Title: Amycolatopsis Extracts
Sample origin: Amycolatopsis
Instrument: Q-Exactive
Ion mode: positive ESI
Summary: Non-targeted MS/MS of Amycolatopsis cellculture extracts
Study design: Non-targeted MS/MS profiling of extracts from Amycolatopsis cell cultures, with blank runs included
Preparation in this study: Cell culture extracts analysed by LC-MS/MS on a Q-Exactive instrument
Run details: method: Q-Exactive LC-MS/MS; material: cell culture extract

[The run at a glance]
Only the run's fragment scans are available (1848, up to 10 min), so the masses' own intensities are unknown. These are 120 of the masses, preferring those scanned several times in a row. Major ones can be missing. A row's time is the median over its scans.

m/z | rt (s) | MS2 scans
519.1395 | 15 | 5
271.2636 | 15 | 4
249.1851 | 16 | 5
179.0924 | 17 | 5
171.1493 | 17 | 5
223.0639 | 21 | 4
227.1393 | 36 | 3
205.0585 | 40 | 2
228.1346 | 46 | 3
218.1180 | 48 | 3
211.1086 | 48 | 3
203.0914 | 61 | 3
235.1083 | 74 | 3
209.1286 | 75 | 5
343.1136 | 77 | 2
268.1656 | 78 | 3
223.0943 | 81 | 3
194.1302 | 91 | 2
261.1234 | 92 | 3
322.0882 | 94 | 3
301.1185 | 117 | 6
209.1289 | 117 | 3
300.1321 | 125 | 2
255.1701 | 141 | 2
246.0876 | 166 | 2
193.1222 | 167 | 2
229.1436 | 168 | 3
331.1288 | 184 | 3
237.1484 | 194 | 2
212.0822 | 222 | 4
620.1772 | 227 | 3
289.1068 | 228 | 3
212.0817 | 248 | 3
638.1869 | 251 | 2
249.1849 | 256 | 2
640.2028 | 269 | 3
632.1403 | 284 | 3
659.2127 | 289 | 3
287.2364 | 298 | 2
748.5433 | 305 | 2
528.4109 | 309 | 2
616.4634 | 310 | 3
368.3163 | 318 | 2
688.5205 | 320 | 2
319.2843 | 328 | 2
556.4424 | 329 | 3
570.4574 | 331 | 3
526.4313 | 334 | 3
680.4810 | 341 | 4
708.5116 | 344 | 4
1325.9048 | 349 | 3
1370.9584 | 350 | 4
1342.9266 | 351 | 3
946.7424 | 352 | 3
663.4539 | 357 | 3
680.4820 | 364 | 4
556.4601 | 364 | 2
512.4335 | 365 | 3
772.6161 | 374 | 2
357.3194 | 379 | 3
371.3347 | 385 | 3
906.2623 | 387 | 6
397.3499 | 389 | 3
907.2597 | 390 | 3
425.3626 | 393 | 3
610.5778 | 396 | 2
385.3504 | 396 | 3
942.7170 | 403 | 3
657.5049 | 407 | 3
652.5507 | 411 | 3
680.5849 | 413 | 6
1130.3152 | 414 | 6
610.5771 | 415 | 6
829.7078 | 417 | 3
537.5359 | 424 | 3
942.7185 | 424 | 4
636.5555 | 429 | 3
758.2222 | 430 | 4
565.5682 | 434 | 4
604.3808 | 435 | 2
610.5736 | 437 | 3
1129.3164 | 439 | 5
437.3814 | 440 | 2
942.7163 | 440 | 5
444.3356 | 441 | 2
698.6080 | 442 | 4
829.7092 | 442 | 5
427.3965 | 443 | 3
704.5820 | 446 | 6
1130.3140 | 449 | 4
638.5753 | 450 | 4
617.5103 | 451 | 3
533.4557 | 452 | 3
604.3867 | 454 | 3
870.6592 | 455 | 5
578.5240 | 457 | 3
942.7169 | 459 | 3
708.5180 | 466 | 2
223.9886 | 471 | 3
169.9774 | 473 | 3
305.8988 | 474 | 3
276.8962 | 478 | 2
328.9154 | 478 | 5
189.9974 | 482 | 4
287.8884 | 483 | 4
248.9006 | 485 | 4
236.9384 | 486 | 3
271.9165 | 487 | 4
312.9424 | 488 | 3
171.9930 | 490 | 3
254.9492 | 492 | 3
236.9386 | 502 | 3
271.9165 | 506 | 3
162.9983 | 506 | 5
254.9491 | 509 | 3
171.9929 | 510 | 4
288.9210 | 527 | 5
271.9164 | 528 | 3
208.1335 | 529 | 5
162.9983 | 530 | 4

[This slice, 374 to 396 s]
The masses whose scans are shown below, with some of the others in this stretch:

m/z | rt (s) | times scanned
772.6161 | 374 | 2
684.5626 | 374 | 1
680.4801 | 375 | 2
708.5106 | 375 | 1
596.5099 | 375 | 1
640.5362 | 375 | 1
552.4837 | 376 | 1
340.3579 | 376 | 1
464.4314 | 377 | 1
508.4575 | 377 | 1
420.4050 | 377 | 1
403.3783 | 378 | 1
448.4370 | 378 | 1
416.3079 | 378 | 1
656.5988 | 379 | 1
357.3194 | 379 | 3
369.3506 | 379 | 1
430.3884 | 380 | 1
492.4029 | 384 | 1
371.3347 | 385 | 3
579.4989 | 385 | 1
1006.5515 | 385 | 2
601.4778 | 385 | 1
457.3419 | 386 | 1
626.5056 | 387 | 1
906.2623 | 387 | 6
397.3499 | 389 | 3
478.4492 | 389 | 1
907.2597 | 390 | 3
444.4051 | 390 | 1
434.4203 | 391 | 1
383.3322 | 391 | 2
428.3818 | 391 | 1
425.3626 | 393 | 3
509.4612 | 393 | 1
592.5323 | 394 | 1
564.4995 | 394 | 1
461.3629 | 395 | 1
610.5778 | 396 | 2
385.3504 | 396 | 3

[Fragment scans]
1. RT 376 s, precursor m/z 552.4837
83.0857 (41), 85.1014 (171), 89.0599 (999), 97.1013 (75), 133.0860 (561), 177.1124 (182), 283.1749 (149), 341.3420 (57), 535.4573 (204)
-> Tentatively CCCCCCCCCCCCCCCCCCOCCOCCOCCOCCOCCOCCO or a related isomer (C30H62O7, [M+NH4]+). Class: Organooxygen compounds.
Assigned peaks: 535.4573 C30H63O7+ (loss of NH3) | 283.1749 C12H27O7+ | 97.1013 C7H13+ | 85.1014 C6H13+ | 83.0857 C6H11+

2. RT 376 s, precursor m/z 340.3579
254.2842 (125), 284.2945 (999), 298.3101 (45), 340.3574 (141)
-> Likely formula C22H45NO ([M+H]+, ion C22H46NO+).
Assigned peaks: 340.3574 C22H46NO+ (precursor) | 298.3101 C19H40NO+ (loss of C3H6) | 284.2945 C18H38NO+ (loss of C4H8) | 254.2842 C17H36N+ (loss of C5H10O)
Ranked candidates for C22H45NO [M+H]+: 0.14 N-butyloctadecanamide, CCCCCCCCCCCCCCCCCC(=O)NCCCC | 0.86 not listed

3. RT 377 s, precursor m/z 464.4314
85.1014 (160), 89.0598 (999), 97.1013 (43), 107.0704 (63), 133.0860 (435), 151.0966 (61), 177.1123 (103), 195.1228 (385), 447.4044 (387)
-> Tentatively 2-[2-[2-(2-octadecoxyethoxy)ethoxy]ethoxy]ethanol, CCCCCCCCCCCCCCCCCCOCCOCCOCCOCCO or a related isomer (C26H54O5, [M+NH4]+). Class: Organooxygen compounds.
Assigned peaks: 447.4044 C26H55O5+ (loss of NH3) | 195.1228 C8H19O5+ | 151.0966 C6H15O4+ | 107.0704 C4H11O3+ | 97.1013 C7H13+ | 85.1014 C6H13+

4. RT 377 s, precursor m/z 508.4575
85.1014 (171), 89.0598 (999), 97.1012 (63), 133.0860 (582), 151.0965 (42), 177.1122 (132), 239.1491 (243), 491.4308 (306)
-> Tentatively 2-[2-[2-[2-(2-octadecoxyethoxy)ethoxy]ethoxy]ethoxy]ethanol, CCCCCCCCCCCCCCCCCCOCCOCCOCCOCCOCCO or a related isomer (C28H58O6, [M+NH4]+). Class: Organooxygen compounds.
Assigned peaks: 491.4308 C28H59O6+ (loss of NH3) | 239.1491 C10H23O6+ | 151.0965 C6H15O4+ | 97.1012 C7H13+ | 85.1014 C6H13+

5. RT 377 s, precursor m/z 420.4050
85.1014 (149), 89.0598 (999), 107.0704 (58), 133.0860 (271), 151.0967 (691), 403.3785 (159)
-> Tentatively 2-[2-(2-octadecoxyethoxy)ethoxy]ethanol, CCCCCCCCCCCCCCCCCCOCCOCCOCCO or a related isomer (C24H50O4, [M+NH4]+).
Assigned peaks: 403.3785 C24H51O4+ (loss of NH3) | 151.0967 C6H15O4+ | 107.0704 C4H11O3+ | 85.1014 C6H13+

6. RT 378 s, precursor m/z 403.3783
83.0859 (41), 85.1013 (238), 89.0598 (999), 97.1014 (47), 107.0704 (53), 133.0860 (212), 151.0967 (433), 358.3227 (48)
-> Elutes with scan 5, and together they fit one molecule, C24H50O4, as [M+NH4]+ there and [M+H]+ here. Tentatively 2-[2-(2-octadecoxyethoxy)ethoxy]ethanol, CCCCCCCCCCCCCCCCCCOCCOCCOCCO or a related isomer (C24H50O4, [M+H]+). Class: Organooxygen compounds.
Assigned peaks: 151.0967 C6H15O4+ | 107.0704 C4H11O3+ | 97.1014 C7H13+ | 85.1013 C6H13+ | 83.0859 C6H11+

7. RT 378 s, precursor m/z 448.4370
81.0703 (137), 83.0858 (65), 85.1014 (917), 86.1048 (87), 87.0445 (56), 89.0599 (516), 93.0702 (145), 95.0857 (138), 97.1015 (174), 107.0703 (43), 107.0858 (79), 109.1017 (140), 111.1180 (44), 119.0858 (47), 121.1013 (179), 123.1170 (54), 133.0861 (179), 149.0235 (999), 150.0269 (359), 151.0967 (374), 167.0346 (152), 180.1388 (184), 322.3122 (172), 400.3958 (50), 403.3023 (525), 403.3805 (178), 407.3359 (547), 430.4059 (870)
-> Mass differences fit C2H7N to 403.3805. Fragments with one fitting formula: 123.1170 C9H15+, 121.1013 C9H13+, 109.1017 C8H13+, 107.0858 C8H11+, 97.1015 C7H13+, 95.0857 C7H11+, 93.0702 C7H9+, 89.0599 C4H9O2+, 87.0445 C4H7O2+, 85.1014 C6H13+, 83.0858 C6H11+, 81.0703 C6H9+. Possible markers: 89.0599 (polyethylene glycol unit). No confident formula. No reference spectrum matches.

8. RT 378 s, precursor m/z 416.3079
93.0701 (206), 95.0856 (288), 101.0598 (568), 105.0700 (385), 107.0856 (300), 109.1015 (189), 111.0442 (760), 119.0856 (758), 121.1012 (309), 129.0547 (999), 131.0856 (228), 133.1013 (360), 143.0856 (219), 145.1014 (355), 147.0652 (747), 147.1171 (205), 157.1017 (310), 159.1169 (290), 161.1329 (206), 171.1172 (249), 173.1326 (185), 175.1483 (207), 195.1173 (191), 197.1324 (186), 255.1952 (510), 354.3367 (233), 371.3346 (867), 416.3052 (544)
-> Fragments with one fitting formula: 173.1326 C13H17+, 171.1172 C13H15+, 161.1329 C12H17+, 159.1169 C12H15+, 157.1017 C12H13+, 147.1171 C11H15+, 145.1014 C11H13+, 143.0856 C11H11+, 133.1013 C10H13+, 131.0856 C10H11+, 121.1012 C9H13+, 119.0856 C9H11+, 109.1015 C8H13+, 107.0856 C8H11+, 105.0700 C8H9+, 95.0856 C7H11+, 93.0701 C7H9+. No confident formula. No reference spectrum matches.

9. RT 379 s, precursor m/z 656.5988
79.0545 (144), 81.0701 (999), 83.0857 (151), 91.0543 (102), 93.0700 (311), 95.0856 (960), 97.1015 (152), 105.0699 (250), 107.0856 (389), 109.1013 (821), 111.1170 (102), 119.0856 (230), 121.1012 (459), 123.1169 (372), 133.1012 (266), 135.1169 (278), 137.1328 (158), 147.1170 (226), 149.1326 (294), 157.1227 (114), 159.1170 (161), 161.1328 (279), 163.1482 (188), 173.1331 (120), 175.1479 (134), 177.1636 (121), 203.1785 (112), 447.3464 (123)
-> Likely formula C43H74O3 ([M+NH4]+, ion C43H78NO3+).
Assigned peaks: 203.1785 C15H23+ | 177.1636 C13H21+ | 175.1479 C13H19+ | 173.1331 C13H17+ | 163.1482 C12H19+ | 161.1328 C12H17+ | 159.1170 C12H15+ | 157.1227 C9H17O2+ | 149.1326 C11H17+ | 147.1170 C11H15+ | 137.1328 C10H17+ | 135.1169 C10H15+ | 133.1012 C10H13+ | 123.1169 C9H15+ | 121.1012 C9H13+ | 119.0856 C9H11+ | 111.1170 C8H15+ | 109.1013 C8H13+ | 107.0856 C8H11+ | 105.0699 C8H9+ | 97.1015 C7H13+ | 95.0856 C7H11+ | 93.0700 C7H9+ | 91.0543 C7H7+ | 83.0857 C6H11+ | 81.0701 C6H9+ | 79.0545 C6H7+

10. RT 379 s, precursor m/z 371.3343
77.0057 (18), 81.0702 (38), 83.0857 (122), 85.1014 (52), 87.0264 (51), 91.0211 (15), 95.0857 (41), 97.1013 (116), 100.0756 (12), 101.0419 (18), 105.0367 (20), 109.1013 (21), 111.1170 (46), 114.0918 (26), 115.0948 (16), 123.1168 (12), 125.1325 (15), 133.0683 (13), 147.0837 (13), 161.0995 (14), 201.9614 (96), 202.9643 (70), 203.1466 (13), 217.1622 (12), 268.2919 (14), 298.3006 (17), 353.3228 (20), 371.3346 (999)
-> Ion formula probably C23H47OS+.
Assigned peaks: 371.3346 C23H47OS+ (precursor) | 353.3228 C23H45S+ (loss of H2O) | 217.1622 C12H25OS+ | 203.1466 C11H23OS+ | 161.0995 C8H17OS+ | 147.0837 C7H15OS+ | 133.0683 C6H13OS+ | 125.1325 C9H17+ | 123.1168 C9H15+ | 111.1170 C8H15+ | 109.1013 C8H13+ | 105.0367 C4H9OS+ | 101.0419 C5H9S+ | 97.1013 C7H13+ | 95.0857 C7H11+ | 91.0211 C3H7OS+ | 87.0264 C4H7S+ | 85.1014 C6H13+ | 83.0857 C6H11+ | 81.0702 C6H9+ | 77.0057 C2H5OS+

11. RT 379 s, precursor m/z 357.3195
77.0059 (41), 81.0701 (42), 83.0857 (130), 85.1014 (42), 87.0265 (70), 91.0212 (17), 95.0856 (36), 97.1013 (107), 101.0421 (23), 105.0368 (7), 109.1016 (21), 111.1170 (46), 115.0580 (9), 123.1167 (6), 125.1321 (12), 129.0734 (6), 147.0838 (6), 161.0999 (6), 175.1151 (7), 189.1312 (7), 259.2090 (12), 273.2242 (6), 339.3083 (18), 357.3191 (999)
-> Ion formula probably C22H45OS+.
Assigned peaks: 357.3191 C22H45OS+ (precursor) | 339.3083 C22H43S+ (loss of H2O) | 273.2242 C16H33OS+ (loss of C6H12) | 259.2090 C15H31OS+ (loss of C7H14) | 189.1312 C10H21OS+ | 175.1151 C9H19OS+ | 161.0999 C8H17OS+ | 147.0838 C7H15OS+ | 129.0734 C7H13S+ | 125.1321 C9H17+ | 123.1167 C9H15+ | 115.0580 C6H11S+ | 111.1170 C8H15+ | 109.1016 C8H13+ | 105.0368 C4H9OS+ | 101.0421 C5H9S+ | 97.1013 C7H13+ | 95.0856 C7H11+ | 91.0212 C3H7OS+ | 87.0265 C4H7S+ | 85.1014 C6H13+ | 83.0857 C6H11+ | 81.0701 C6H9+ | 77.0059 C2H5OS+

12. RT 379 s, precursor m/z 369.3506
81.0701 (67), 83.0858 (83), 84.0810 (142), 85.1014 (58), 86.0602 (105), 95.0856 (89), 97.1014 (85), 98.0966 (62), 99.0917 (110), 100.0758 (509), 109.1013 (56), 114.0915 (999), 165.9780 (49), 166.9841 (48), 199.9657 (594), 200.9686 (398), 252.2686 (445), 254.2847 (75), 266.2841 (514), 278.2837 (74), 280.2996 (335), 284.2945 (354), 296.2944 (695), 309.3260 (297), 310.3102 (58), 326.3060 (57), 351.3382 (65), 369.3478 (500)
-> Ion formula probably C22H45N2O2+.
Assigned peaks: 369.3478 C22H45N2O2+ (precursor) | 351.3382 C22H43N2O+ (loss of H2O) | 326.3060 C20H40NO2+ (loss of C2H5N) | 310.3102 C20H40NO+ (loss of C2H5NO) | 309.3260 C20H41N2+ (loss of C2H4O2) | 296.2944 C19H38NO+ (loss of C3H7NO) | 284.2945 C18H38NO+ (loss of C4H7NO) | 280.2996 C19H38N+ (loss of C3H7NO2) | 278.2837 C19H36N+ (loss of C3H9NO2) | 266.2841 C18H36N+ | 254.2847 C17H36N+ | 252.2686 C17H34N+ | 114.0915 C6H12NO+ | 109.1013 C8H13+ | 100.0758 C5H10NO+ | 99.0917 C5H11N2+ | 98.0966 C6H12N+ | 97.1014 C7H13+ | 95.0856 C7H11+ | 86.0602 C4H8NO+ | 85.1014 C6H13+ | 84.0810 C5H10N+ | 83.0858 C6H11+ | 81.0701 C6H9+

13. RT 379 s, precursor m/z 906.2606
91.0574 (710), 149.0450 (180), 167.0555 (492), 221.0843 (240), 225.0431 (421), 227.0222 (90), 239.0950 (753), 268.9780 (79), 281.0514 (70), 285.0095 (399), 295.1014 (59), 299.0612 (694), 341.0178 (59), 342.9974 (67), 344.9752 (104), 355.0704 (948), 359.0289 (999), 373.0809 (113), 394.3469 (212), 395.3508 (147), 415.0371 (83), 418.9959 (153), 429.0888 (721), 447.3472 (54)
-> Likely siloxane background ion.

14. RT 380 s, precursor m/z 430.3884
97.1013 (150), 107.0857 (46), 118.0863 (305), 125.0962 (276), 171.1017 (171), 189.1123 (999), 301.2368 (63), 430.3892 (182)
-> Composition C25H52NO4+; not identified further.
Assigned peaks: 430.3892 C25H52NO4+ (precursor) | 301.2368 C17H33O4+ | 189.1123 C9H17O4+ | 171.1017 C9H15O3+ | 125.0962 C8H13O+ | 107.0857 C8H11+ | 97.1013 C7H13+

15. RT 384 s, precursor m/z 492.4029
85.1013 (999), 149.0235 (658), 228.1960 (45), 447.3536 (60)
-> Likely formula C30H50O4 ([M+NH4]+, ion C30H54NO4+).
Assigned peaks: 228.1960 C13H26NO2+ | 149.0235 C8H5O3+ | 85.1013 C6H13+
Ranked candidates for C30H50O4 [M+NH4]+: 0.04 Diundecyl phthalate, CCCCCCCCCCCOC(=O)c1ccccc1C(=O)OCCCCCCCCCCC | 0.03 bis(9-methyldecyl) benzene-1,4-dicarboxylate, CC(C)CCCCCCCCOC(=O)c1ccc(C(=O)OCCCCCCCCC(C)C)cc1 | 0.03 CCCCCCCCCCCCOC(=O)c1ccc(C(=O)OCCCCCCCCCC)cc1 (in silico) | 0.90 not listed

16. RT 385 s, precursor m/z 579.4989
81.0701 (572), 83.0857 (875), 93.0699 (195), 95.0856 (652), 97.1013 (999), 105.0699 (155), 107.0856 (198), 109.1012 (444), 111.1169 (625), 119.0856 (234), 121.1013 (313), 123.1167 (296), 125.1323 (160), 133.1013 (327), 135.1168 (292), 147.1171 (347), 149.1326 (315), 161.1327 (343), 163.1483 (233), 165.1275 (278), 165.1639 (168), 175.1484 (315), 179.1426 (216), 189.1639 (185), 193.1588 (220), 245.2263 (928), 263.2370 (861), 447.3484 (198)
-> Ion formula probably C36H67O5+.
Assigned peaks: 263.2370 C18H31O+ | 245.2263 C18H29+ | 193.1588 C13H21O+ | 189.1639 C14H21+ | 179.1426 C12H19O+ | 175.1484 C13H19+ | 165.1639 C12H21+ | 165.1275 C11H17O+ | 163.1483 C12H19+ | 161.1327 C12H17+ | 149.1326 C11H17+ | 147.1171 C11H15+ | 135.1168 C10H15+ | 133.1013 C10H13+ | 125.1323 C9H17+ | 123.1167 C9H15+ | 121.1013 C9H13+ | 119.0856 C9H11+ | 111.1169 C8H15+ | 109.1012 C8H13+ | 107.0856 C8H11+ | 105.0699 C8H9+ | 97.1013 C7H13+ | 95.0856 C7H11+ | 93.0699 C7H9+ | 83.0857 C6H11+ | 81.0701 C6H9+
Ranked candidates for C36H66O5 [M+H]+: 0.16 CCCCCCC(O)CC=CCCCCCCCC(=O)OC(CC=CCCCCCCCC(=O)O)CCCCCC | 0.07 CCCCCCC(O)CC=CCCCCCCCC(=O)OC(=O)CCCCCCCC=CCC(O)CCCCCC | 0.05 CCCCCCC(CC=CCCCCCCCC(=O)O)OC(CC=CCCCCCCCC(=O)O)CCCCCC | 0.03 10-[(Z)-10-hydroxyoctadec-12-enoyl]oxyoctadec-12-enoic acid, CCCCCC=CCC(O)CCCCCCCCC(=O)OC(CC=CCCCCC)CCCCCCCCC(=O)O | 0.69 not listed

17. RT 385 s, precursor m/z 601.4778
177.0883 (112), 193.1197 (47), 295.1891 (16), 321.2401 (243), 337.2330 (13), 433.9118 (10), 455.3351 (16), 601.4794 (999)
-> Candidate ion formulas, none certain: C33H65N2O7+ 0.28. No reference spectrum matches.

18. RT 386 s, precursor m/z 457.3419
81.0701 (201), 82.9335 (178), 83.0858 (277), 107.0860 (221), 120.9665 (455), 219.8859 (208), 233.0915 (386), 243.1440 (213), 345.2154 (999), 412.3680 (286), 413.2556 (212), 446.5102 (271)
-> Fragments with one fitting formula: 107.0860 C8H11+, 83.0858 C6H11+, 81.0701 C6H9+. No confident formula. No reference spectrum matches.

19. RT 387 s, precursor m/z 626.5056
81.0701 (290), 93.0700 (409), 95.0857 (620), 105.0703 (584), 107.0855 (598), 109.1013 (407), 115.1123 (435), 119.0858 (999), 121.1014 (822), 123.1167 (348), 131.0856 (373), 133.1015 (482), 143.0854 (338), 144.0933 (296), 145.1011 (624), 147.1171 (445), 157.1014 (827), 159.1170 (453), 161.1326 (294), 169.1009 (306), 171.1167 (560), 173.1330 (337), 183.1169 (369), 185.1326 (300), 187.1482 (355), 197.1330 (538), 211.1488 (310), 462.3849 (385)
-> Fragments with one fitting formula: 173.1330 C13H17+, 171.1167 C13H15+, 169.1009 C13H13+, 161.1326 C12H17+, 159.1170 C12H15+, 157.1014 C12H13+, 147.1171 C11H15+, 145.1011 C11H13+, 143.0854 C11H11+, 133.1015 C10H13+, 131.0856 C10H11+, 123.1167 C9H15+, 121.1014 C9H13+, 119.0858 C9H11+, 115.1123 C7H15O+, 109.1013 C8H13+, 107.0855 C8H11+, 105.0703 C8H9+, 95.0857 C7H11+, 93.0700 C7H9+, 81.0701 C6H9+. No confident formula. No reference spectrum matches.

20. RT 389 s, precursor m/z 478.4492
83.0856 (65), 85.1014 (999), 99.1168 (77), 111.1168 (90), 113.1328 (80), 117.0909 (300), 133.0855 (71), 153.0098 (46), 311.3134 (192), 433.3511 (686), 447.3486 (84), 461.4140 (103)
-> Fragments with one fitting formula: 113.1328 C8H17+, 111.1168 C8H15+, 99.1168 C7H15+, 85.1014 C6H13+, 83.0856 C6H11+. No confident formula. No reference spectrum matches.

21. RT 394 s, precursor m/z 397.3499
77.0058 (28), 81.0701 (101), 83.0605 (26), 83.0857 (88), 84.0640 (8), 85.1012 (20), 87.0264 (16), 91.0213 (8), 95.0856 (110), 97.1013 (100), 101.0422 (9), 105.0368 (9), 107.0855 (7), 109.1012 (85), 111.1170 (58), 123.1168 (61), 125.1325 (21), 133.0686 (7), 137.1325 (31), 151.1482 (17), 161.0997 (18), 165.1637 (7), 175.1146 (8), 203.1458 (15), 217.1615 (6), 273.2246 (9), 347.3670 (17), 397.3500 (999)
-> Fragments with one fitting formula: 165.1637 C12H21+, 151.1482 C11H19+, 137.1325 C10H17+, 125.1325 C9H17+, 123.1168 C9H15+, 111.1170 C8H15+, 109.1012 C8H13+, 107.0855 C8H11+, 97.1013 C7H13+, 95.0856 C7H11+, 85.1012 C6H13+, 83.0857 C6H11+, 83.0605 C4H7N2+, 81.0701 C6H9+. Candidate ion formulas, none certain: C25H49OS+ 0.30. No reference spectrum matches.

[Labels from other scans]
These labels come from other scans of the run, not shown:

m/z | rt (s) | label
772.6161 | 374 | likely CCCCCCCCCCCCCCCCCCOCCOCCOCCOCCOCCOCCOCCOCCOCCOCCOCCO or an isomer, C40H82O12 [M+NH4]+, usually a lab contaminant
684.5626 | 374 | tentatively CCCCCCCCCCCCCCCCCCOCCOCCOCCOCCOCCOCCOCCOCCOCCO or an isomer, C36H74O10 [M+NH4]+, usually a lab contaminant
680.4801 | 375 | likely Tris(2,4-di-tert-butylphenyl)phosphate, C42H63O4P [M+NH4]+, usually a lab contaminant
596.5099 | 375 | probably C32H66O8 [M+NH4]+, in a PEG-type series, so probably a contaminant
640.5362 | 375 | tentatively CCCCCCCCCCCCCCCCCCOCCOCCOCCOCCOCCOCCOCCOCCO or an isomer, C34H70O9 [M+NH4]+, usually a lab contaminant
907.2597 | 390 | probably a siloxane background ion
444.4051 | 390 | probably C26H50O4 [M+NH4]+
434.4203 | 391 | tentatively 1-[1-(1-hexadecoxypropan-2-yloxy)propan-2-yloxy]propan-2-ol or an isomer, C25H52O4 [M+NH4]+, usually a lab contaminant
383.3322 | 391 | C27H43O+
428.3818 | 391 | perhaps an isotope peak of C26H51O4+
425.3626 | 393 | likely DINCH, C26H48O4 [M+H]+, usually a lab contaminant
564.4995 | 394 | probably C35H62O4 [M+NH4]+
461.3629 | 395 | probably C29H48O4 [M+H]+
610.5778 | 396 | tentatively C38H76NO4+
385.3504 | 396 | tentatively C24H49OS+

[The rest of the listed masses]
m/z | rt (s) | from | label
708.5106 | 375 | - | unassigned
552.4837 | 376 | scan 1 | tentatively CCCCCCCCCCCCCCCCCCOCCOCCOCCOCCOCCOCCO or an isomer, C30H62O7 [M+NH4]+, usually a lab contaminant
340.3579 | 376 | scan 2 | probably C22H45NO [M+H]+
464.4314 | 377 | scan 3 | tentatively 2-[2-[2-(2-octadecoxyethoxy)ethoxy]ethoxy]ethanol or an isomer, C26H54O5 [M+NH4]+, usually a lab contaminant
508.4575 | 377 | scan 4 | tentatively 2-[2-[2-[2-(2-octadecoxyethoxy)ethoxy]ethoxy]ethoxy]ethanol or an isomer, C28H58O6 [M+NH4]+, usually a lab contaminant
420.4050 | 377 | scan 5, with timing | probably [M+NH4]+ of the molecule that gives 403.3783 (tentatively 2-[2-(2-octadecoxyethoxy)ethoxy]ethanol or an isomer), usually a lab contaminant
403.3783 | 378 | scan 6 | tentatively 2-[2-(2-octadecoxyethoxy)ethoxy]ethanol or an isomer, C24H50O4 [M+H]+, usually a lab contaminant
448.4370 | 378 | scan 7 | unassigned
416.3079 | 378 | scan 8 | unassigned
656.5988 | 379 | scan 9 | probably C43H74O3 [M+NH4]+
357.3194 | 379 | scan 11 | tentatively C22H45OS+
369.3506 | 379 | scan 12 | tentatively C22H45N2O2+
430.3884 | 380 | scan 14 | C25H52NO4+
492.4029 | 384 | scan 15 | probably C30H50O4 [M+NH4]+
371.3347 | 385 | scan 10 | tentatively C23H47OS+
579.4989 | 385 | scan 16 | tentatively C36H67O5+
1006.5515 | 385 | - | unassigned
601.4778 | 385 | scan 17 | unassigned
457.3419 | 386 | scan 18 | unassigned
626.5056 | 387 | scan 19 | unassigned
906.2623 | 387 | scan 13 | probably a siloxane background ion
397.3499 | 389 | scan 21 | unassigned
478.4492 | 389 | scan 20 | unassigned
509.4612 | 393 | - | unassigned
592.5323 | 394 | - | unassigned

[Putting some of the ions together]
- At 378 s, 2 masses probably come from one molecule, tentatively 2-[2-(2-octadecoxyethoxy)ethoxy]ethanol or an isomer (C24H50O4), usually a lab contaminant: 403.3783 [M+H]+ and 420.4050 [M+NH4]+.